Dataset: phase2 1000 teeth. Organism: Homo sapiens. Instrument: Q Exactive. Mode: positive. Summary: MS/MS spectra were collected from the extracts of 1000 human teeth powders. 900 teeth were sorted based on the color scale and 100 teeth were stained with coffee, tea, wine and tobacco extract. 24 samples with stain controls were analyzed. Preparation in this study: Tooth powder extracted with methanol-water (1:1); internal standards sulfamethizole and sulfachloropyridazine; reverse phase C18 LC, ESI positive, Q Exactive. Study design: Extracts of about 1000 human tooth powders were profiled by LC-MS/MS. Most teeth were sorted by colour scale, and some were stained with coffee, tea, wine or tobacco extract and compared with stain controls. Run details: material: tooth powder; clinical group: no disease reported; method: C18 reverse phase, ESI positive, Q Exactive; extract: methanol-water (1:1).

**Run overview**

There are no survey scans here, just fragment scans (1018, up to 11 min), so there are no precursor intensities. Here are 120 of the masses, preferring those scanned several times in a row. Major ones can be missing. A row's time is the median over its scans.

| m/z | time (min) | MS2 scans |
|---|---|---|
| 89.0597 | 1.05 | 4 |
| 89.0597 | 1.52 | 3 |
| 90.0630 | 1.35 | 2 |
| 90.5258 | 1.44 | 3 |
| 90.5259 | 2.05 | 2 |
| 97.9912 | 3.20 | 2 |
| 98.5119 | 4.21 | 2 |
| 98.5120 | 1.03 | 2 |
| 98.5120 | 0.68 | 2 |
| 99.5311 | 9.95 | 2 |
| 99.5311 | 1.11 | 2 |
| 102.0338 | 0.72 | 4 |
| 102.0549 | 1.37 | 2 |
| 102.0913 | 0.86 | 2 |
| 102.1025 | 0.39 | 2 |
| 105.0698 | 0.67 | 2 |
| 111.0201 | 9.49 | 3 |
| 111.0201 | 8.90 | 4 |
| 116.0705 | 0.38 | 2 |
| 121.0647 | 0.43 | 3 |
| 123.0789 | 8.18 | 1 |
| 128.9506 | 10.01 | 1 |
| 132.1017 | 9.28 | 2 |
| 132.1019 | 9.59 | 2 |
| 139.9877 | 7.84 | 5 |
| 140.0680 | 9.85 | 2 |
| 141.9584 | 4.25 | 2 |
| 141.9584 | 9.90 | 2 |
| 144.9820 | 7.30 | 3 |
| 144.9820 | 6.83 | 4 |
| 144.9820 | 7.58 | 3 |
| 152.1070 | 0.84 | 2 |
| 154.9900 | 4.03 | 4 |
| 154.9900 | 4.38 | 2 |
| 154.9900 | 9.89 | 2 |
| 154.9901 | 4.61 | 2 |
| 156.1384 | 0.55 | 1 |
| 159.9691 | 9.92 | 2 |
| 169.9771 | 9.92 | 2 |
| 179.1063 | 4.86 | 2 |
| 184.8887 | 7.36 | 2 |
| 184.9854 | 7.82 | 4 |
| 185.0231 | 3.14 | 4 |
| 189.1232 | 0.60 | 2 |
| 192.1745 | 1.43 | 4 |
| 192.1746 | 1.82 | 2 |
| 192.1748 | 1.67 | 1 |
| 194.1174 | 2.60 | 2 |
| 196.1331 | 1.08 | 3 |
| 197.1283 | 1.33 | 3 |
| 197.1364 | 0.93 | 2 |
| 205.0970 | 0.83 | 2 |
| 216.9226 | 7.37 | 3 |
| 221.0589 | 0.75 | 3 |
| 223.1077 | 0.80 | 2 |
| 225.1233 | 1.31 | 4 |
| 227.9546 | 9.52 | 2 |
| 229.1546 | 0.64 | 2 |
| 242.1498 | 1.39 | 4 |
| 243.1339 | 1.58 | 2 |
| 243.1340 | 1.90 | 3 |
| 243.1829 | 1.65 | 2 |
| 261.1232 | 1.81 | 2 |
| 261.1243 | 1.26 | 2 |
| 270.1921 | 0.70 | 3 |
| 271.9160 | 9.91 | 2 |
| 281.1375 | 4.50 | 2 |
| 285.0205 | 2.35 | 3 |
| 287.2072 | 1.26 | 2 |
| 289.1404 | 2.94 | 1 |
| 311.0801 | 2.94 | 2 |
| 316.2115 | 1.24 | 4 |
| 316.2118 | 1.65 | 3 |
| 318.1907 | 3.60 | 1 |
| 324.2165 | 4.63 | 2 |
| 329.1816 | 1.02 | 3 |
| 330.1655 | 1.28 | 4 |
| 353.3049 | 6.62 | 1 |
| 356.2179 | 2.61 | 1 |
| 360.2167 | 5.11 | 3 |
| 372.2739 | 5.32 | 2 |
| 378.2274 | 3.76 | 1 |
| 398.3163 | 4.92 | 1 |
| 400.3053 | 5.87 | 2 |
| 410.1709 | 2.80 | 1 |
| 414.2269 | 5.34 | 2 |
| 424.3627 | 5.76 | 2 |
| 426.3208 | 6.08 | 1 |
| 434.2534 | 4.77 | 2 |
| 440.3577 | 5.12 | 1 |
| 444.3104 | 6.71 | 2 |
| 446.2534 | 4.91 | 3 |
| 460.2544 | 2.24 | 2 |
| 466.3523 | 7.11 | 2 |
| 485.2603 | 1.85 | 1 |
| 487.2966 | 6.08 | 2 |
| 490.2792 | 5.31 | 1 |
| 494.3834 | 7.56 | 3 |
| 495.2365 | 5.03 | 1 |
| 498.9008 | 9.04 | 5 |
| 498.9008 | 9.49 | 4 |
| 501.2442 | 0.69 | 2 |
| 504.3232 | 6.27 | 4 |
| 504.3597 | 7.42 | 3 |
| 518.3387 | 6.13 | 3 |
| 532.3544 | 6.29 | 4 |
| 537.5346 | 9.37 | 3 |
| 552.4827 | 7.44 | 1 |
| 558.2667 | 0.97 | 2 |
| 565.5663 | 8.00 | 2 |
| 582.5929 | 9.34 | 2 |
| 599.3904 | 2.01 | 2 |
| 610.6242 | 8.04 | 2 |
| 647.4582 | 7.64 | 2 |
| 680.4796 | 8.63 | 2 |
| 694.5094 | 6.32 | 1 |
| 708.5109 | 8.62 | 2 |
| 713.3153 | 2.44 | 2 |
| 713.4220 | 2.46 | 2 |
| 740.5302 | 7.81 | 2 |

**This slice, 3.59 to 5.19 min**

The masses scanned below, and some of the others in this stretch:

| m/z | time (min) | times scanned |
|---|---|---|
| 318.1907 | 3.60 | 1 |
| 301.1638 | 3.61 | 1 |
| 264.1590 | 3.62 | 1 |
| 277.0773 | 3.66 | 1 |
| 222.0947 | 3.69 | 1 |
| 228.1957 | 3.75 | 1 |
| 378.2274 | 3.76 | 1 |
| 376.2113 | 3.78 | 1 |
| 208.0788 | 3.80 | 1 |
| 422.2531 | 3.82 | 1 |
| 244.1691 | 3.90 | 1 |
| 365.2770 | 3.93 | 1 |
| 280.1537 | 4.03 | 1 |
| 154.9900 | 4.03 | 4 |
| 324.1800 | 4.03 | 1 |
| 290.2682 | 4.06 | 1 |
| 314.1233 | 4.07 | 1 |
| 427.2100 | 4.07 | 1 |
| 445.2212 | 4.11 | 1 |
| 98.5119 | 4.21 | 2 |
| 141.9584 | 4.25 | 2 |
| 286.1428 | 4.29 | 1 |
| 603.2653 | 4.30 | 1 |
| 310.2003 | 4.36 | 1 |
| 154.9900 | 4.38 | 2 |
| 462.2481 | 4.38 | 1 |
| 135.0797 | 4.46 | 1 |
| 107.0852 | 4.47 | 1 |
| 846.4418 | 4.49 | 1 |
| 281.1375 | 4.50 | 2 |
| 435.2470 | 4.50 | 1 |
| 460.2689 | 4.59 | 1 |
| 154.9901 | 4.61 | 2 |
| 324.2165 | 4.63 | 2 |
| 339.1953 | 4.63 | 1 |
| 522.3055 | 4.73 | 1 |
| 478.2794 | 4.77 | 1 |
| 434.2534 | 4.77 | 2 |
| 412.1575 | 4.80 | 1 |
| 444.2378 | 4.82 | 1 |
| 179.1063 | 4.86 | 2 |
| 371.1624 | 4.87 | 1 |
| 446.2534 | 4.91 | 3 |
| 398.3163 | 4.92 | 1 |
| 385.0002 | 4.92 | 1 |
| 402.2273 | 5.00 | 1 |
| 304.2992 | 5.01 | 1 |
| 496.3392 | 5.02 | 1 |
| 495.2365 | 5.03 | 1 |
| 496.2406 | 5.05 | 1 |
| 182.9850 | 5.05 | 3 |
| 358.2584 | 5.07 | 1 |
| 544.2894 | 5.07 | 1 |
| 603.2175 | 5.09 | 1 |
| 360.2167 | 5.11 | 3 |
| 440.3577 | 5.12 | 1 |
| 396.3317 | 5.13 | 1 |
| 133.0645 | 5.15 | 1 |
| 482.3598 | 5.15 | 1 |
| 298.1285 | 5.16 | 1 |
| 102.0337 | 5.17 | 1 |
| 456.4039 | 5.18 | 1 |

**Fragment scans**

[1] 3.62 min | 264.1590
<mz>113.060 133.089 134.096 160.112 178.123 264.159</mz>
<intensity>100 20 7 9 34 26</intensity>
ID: The ion is C15H22NO3+. Estimated probability 0.99.
Peak formulas, by exact mass:
113.060 C6H9O2+
134.096 C9H12N+
160.112 C11H14N+
178.123 C11H16NO+ (loss of C4H6O2)
264.159 C15H22NO3+ precursor

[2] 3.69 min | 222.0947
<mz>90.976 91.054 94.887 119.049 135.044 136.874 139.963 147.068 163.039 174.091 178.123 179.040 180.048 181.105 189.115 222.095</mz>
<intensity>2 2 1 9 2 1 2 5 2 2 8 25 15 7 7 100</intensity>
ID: Ion C12H16NOS+, likely [M+H]+ of C12H15NOS; structure open. Estimated probability 0.94.
Peak formulas, by exact mass:
91.054 C7H7+
119.049 C8H7O+
147.068 C9H9NO+•
174.091 C11H12NO+ (loss of CH4S)
178.123 C11H16NO+ (loss of CS)
179.040 C9H9NOS+•
180.048 C9H10NOS+ (loss of C3H6)
189.115 C12H15NO+•
222.095 C12H16NOS+ precursor

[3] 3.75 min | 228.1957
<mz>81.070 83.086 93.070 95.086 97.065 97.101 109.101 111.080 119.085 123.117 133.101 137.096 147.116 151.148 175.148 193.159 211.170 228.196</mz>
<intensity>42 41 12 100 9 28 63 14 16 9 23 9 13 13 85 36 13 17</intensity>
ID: The ion is C13H26NO2+. Estimated probability 1.00. Class: Fatty Acyls.
Peak formulas, by exact mass:
81.070 C6H9+
83.086 C6H11+
93.070 C7H9+
95.086 C7H11+
97.065 C6H9O+
97.101 C7H13+
109.101 C8H13+
111.080 C7H11O+
119.085 C9H11+
123.117 C9H15+
133.101 C10H13+
147.116 C11H15+
151.148 C11H19+ (loss of C2H7NO2)
175.148 C13H19+ (loss of 2 H2O + NH3)
193.159 C13H21O+ (loss of H2O + NH3)
211.170 C13H23O2+ (loss of NH3)
228.196 C13H26NO2+ precursor

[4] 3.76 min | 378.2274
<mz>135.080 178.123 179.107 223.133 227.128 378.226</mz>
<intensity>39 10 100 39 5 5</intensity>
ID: The ion is C21H32NO5+. Estimated probability 1.00. Class: Benzene and substituted derivatives.
Peak formulas, by exact mass:
135.080 C9H11O+
178.123 C11H16NO+
179.107 C11H15O2+
223.133 C13H19O3+
227.128 C12H19O4+
378.226 C21H32NO5+ precursor

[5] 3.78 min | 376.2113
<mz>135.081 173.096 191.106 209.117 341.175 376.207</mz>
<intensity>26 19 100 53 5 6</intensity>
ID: The ion is C21H30NO5+. Estimated probability 1.00. Class: Benzene and substituted derivatives.
Peak formulas, by exact mass:
135.081 C9H11O+
173.096 C12H13O+
191.106 C12H15O2+
209.117 C12H17O3+
341.175 C21H25O4+ (loss of H2O + NH3)

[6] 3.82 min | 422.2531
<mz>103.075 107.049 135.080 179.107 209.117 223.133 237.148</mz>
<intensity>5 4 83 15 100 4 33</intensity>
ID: The ion is C23H36NO6+. Estimated probability 1.00. Class: Benzene and substituted derivatives.
Peak formulas, by exact mass:
103.075 C5H11O2+
135.080 C9H11O+
179.107 C11H15O2+
209.117 C12H17O3+
223.133 C13H19O3+
237.148 C14H21O3+

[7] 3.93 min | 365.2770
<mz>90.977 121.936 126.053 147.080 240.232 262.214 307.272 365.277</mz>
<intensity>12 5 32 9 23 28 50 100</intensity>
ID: Lauramidopropyl betaine, CCCCCCCCCCCC(=O)NCCC[N+](C)(C)CC(=O)[O-] or a close isomer (C19H38N2O3, [M+Na]+). Estimated probability 0.93. Class: Carboxylic acids and derivatives.
Peak formulas, by exact mass:
126.053 C4H9NNaO2+
147.080 C10H11O+
240.232 C15H30NO+
262.214 C15H29NNaO+
307.272 C17H36N2NaO+ (loss of C2H2O2)
365.277 C19H38N2NaO3+ precursor

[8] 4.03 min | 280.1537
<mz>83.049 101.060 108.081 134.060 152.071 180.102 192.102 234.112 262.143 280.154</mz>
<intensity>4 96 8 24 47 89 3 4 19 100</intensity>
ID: The ion is C15H22NO4+. Estimated probability 0.99. Class: Benzene and substituted derivatives.
Peak formulas, by exact mass:
101.060 C5H9O2+
108.081 C7H10N+
134.060 C8H8NO+
152.071 C8H10NO2+
180.102 C10H14NO2+
234.112 C13H16NO3+ (loss of C2H6O)
262.143 C15H20NO3+ (loss of H2O)
280.154 C15H22NO4+ precursor

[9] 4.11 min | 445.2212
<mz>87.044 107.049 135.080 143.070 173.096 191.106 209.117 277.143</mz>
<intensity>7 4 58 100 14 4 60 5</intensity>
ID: Ion C25H33O7+, likely [M+H]+ of C25H32O7; structure open. Estimated probability 0.98. Class: Benzene and substituted derivatives.
Peak formulas, by exact mass:
87.044 C4H7O2+
107.049 C7H7O+
135.080 C9H11O+
143.070 C7H11O3+
173.096 C12H13O+
191.106 C12H15O2+
209.117 C12H17O3+
277.143 C16H21O4+
Candidates for C25H32O7 [M+H]+, with the chance of each:
C=C(C)C(=O)OCC(O)COc1ccc(C(C)(C)c2ccc(OCC(O)CO)cc2)cc1 (in silico), p=19%
CC=CC(=O)OCC(O)COc1ccc(C(C)(C)c2ccc(OCC(O)CO)cc2)cc1 (in silico), p=3%
not listed, p=78%

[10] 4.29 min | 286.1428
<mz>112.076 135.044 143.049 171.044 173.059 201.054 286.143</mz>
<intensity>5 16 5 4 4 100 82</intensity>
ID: Piperine, C17H19NO3, [M+H]+, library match (level 2). SMILES O=C(C=CC=Cc1ccc2c(c1)OCO2)N1CCCCC1. Belongs to Alkaloids and derivatives.
Peak formulas, by exact mass:
112.076 C6H10NO+
135.044 C8H7O2+
143.049 C10H7O+
171.044 C11H7O2+
173.059 C11H9O2+
201.054 C12H9O3+ (loss of C5H11N)
286.143 C17H20NO3+ precursor

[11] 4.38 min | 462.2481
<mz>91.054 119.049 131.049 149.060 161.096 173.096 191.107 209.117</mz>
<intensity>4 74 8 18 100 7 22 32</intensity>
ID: The ion is C25H36NO7+. Estimated probability 0.96.
Peak formulas, by exact mass:
91.054 C7H7+
119.049 C8H7O+
131.049 C9H7O+
149.060 C9H9O2+
161.096 C11H13O+
173.096 C12H13O+
191.107 C12H15O2+
209.117 C12H17O3+

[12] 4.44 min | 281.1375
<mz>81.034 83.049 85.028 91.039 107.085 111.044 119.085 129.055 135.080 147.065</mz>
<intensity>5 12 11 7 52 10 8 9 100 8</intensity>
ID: The ion is C15H21O5+. Estimated probability 0.99.
Peak formulas, by exact mass:
81.034 C5H5O+
83.049 C5H7O+
85.028 C4H5O2+
91.039 C3H7O3+
107.085 C8H11+
111.044 C6H7O2+
119.085 C9H11+
129.055 C6H9O3+
135.080 C9H11O+
147.065 C6H11O4+
Candidates for C15H22O6 [M+H-H2O]+, with the chance of each:
Cc1ccc(C2OC(CO)C(O)C(C(O)CO)O2)cc1C, p=9%
Cc1ccc(C2OCC(O)C(C(O)C(O)CO)O2)c(C)c1, p=5%
not listed, p=86%

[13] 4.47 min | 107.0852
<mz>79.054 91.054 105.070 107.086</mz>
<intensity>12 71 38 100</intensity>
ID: The ion is C8H11+. Estimated probability 1.00.
Peak formulas, by exact mass:
79.054 C6H7+ (loss of C2H4)
91.054 C7H7+ (loss of CH4)
107.086 C8H11+ precursor
Candidates for C8H12O [M+H-H2O]+, with the chance of each:
2,5-dimethylcyclohexa-2,4-dien-1-ol, CC1=CC=C(C)C(O)C1, p=7%
1,5-dimethylcyclohexa-2,4-dien-1-ol, CC1=CC=CC(C)(O)C1, p=6%
1,4-dimethylcyclohexa-2,4-dien-1-ol, CC1=CCC(C)(O)C=C1, p=5%
not listed, p=82%

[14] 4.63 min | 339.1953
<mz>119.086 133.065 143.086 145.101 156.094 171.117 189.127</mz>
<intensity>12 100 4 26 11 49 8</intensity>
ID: The ion is C22H27O3+. Estimated probability 1.00. Class: Benzene and substituted derivatives.
Peak formulas, by exact mass:
119.086 C9H11+
133.065 C9H9O+
145.101 C11H13+
156.094 C12H12+•
171.117 C13H15+
189.127 C13H17O+

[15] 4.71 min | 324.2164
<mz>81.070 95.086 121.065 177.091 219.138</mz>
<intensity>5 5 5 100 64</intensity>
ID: The ion is C18H30NO4+. Estimated probability 0.99.
Peak formulas, by exact mass:
81.070 C6H9+
95.086 C7H11+
121.065 C8H9O+
177.091 C11H13O2+
219.138 C14H19O2+

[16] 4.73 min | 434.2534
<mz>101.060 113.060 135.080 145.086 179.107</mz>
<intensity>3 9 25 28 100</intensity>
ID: The ion is C24H36NO6+. Estimated probability 1.00. Class: Benzene and substituted derivatives.
Peak formulas, by exact mass:
113.060 C6H9O2+
135.080 C9H11O+
145.086 C7H13O3+
179.107 C11H15O2+

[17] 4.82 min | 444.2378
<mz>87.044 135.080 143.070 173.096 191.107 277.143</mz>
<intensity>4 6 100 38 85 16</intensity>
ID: The ion is C25H34NO6+. Estimated probability 1.00. Class: Benzene and substituted derivatives.
Peak formulas, by exact mass:
87.044 C4H7O2+
135.080 C9H11O+
143.070 C7H11O3+
173.096 C12H13O+
191.107 C12H15O2+
277.143 C16H21O4+

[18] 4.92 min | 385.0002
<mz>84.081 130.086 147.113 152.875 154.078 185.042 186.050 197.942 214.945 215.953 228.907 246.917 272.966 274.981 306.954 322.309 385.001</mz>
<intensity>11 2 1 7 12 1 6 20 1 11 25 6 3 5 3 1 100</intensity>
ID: Reads as inorganic or metal-containing ion. Estimated probability 0.80.

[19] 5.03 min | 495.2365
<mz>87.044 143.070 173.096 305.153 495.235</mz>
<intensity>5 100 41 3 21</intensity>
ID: [M+H-H2O]+ of C29H36O8; best candidate, uncertain: C=C(C)C(=O)OCC(O)COc1ccc(C(C)(C)c2ccc(OCC(O)COC(=O)C(=C)C)cc2)cc1. Estimated probability 0.64. Class: Benzene and substituted derivatives.
Peak formulas, by exact mass:
87.044 C4H7O2+
143.070 C7H11O3+
173.096 C12H13O+
495.235 C29H35O7+ precursor
Candidates, with the chance of each:
C=C(C)C(=O)OCC(O)COc1ccc(C(C)(C)c2ccc(OCC(O)COC(=O)C(=C)C)cc2)cc1 as [M+H-H2O]+, p=64%
C=C(C)C(=O)OCC(O)COc1ccccc1C(CC)c1ccccc1OCC(O)COC(=O)C(=C)C as [M+H-H2O]+, p=5%
C=C(C)C(=O)OCC(O)COc1ccc(C(C)(C)c2ccccc2OCC(O)COC(=O)C(=C)C)cc1 as [M+H-H2O]+, p=4%
C=C(C)C(=O)OCC=COc1ccc(C(C)(C)c2ccc(OCC(O)COC(=O)C(=C)C)cc2)cc1 as [M+H]+ (in silico), p=3%
C=C(C)C(=O)OCC(O)COc1ccc(C(CC)c2ccc(OCC(O)COC(=O)C(=C)C)cc2)cc1 as [M+H-H2O]+, p=3%
not listed, p=21%

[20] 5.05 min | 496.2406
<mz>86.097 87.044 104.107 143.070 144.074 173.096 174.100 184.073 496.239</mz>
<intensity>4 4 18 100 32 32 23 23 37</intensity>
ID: [M+H-H2O]+ of C29H36O8; best candidate, uncertain: C=C(C)C(=O)OCC(O)COc1ccc(C(C)(C)c2ccc(OCC(O)COC(=O)C(=C)C)cc2)cc1. Estimated probability 0.60. Class: Benzene and substituted derivatives. What was isolated is the M+1 isotope of that ion.

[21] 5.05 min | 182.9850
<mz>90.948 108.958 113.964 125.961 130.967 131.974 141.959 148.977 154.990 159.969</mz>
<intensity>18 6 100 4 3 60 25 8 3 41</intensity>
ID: Reads as iron adduct ion (FeC5H7N2O2+). Estimated probability 0.91.

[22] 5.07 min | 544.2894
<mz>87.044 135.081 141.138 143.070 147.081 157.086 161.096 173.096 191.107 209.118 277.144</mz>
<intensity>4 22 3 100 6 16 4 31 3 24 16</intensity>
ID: Ion C30H42NO8+, likely [M+NH4]+ of C30H38O8; structure open. Estimated probability 0.84. Class: Benzene and substituted derivatives.
Peak formulas, by exact mass:
87.044 C4H7O2+
135.081 C9H11O+
143.070 C7H11O3+
147.081 C10H11O+
157.086 C8H13O3+
161.096 C11H13O+
173.096 C12H13O+
209.118 C12H17O3+
277.144 C16H21O4+

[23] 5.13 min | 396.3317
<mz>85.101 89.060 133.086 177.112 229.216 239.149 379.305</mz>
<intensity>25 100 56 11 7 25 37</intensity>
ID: [M+NH4]+ of C20H42O6; a weak lead is 2-[2-[2-[2-(2-decoxyethoxy)ethoxy]ethoxy]ethoxy]ethanol, CCCCCCCCCCOCCOCCOCCOCCOCCO or something close to it. Estimated probability 0.51. Class: Organooxygen compounds.
Peak formulas, by exact mass:
85.101 C6H13+
89.060 C4H9O2+
133.086 C6H13O3+
177.112 C8H17O4+
239.149 C10H23O6+
379.305 C20H43O6+ (loss of NH3)

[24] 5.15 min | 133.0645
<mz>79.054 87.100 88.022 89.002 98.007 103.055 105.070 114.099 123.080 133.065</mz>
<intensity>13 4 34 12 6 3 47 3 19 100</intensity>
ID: Ion C9H9O+, likely [M+H-H2O]+ of C9H10O2; structure open. Estimated probability 0.92. Class: Benzene and substituted derivatives. This scan alone may not settle the call.
Peak formulas, by exact mass:
79.054 C6H7+ (loss of C3H2O)
103.055 C8H7+ (loss of CH2O)
105.070 C8H9+ (loss of CO)
133.065 C9H9O+ precursor
Candidates for C9H10O2 [M+H-H2O]+, with the chance of each:
3,5-dimethylbenzoic acid, Cc1cc(C)cc(C(=O)O)c1, p=33%
4-ethylbenzoic-acid, CCc1ccc(C(=O)O)cc1, p=10%
3,4-Dimethylbenzoic acid, Cc1ccc(C(=O)O)cc1C, p=10%
not listed, p=47%

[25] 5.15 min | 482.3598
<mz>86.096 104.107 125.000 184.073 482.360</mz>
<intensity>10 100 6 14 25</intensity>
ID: Probably LPC O-16:0, C24H52NO6P, as [M+H]+. Estimated probability 0.84.
Peak formulas, by exact mass:
86.096 C5H12N+
104.107 C5H14NO+
125.000 C2H6O4P+
184.073 C5H15NO4P+
482.360 C24H53NO6P+ precursor

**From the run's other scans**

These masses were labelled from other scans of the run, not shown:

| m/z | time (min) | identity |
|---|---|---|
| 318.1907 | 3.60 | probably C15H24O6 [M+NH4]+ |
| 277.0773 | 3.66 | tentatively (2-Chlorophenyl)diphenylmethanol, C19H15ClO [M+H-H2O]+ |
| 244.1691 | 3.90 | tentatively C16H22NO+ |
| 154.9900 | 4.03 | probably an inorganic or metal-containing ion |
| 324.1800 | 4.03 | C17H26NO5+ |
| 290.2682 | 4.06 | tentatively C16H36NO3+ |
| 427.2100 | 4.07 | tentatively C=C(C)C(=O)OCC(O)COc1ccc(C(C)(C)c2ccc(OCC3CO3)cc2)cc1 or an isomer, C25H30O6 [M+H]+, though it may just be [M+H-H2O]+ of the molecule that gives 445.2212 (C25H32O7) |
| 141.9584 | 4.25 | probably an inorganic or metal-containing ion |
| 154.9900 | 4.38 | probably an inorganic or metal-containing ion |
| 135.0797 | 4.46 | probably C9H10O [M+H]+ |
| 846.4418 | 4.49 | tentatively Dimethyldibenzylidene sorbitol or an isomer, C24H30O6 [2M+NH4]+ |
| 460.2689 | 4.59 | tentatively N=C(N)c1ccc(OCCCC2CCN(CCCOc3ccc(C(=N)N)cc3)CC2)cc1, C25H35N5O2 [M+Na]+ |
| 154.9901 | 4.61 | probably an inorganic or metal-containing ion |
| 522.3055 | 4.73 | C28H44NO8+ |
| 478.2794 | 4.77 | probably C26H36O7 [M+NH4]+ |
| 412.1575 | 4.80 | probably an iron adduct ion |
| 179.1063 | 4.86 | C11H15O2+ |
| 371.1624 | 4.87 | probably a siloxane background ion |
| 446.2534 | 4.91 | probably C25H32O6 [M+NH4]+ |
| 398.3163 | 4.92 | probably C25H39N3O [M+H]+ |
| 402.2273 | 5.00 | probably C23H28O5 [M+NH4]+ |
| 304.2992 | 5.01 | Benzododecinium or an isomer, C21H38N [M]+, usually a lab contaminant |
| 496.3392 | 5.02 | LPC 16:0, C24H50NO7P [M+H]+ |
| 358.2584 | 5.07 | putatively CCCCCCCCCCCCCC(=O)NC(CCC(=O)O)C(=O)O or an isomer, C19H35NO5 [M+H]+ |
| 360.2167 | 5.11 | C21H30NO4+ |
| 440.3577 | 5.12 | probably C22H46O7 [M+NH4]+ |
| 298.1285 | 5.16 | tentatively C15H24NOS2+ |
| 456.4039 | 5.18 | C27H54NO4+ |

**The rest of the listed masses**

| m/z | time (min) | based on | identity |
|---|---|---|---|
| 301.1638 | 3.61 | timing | probably [M+H]+ of the molecule that gives 318.1907 (C15H24O6) |
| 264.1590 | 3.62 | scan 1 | C15H22NO3+ |
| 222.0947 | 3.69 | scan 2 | probably C12H15NOS [M+H]+ |
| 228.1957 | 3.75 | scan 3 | C13H26NO2+ |
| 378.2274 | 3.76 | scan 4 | C21H32NO5+ |
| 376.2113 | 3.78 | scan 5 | C21H30NO5+ |
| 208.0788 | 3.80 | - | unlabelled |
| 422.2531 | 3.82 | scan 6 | C23H36NO6+ |
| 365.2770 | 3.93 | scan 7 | Lauramidopropyl betaine or an isomer, C19H38N2O3 [M+Na]+, usually a lab contaminant |
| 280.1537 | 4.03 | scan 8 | C15H22NO4+ |
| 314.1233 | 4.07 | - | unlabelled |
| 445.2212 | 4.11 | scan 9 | probably C25H32O7 [M+H]+ |
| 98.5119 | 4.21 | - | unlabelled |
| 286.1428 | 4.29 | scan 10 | putatively Piperine, C17H19NO3 [M+H]+ |
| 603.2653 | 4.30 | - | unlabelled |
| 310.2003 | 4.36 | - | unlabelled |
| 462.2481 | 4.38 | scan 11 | C25H36NO7+ |
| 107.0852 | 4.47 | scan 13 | C8H11+ |
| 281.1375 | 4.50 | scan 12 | C15H21O5+ |
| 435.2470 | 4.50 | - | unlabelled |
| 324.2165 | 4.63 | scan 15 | C18H30NO4+ |
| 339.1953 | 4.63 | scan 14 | C22H27O3+ |
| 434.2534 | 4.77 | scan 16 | C24H36NO6+ |
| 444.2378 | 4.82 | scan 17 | C25H34NO6+ |
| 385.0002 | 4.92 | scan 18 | probably an inorganic or metal-containing ion |
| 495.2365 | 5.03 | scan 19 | tentatively C=C(C)C(=O)OCC(O)COc1ccc(C(C)(C)c2ccc(OCC(O)COC(=O)C(=C)C)cc2)cc1, C29H36O8 [M+H-H2O]+, usually a lab contaminant |
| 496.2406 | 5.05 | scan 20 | perhaps an isotope peak of C29H35O7+ |
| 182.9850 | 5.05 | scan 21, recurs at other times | probably an iron adduct ion (perhaps background, or a peak's tail) |
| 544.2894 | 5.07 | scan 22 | probably C30H38O8 [M+NH4]+ |
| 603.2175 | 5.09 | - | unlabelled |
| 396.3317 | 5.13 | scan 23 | tentatively 2-[2-[2-[2-(2-decoxyethoxy)ethoxy]ethoxy]ethoxy]ethanol or an isomer, C20H42O6 [M+NH4]+, usually a lab contaminant |
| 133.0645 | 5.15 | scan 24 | probably C9H10O2 [M+H-H2O]+ |
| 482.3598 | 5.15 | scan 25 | likely LPC O-16:0, C24H52NO6P [M+H]+ |
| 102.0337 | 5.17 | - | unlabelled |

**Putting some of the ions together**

- At 3.60 min, 2 masses probably come from one molecule, C15H24O6: 318.1907 [M+NH4]+ and 301.1638 [M+H]+.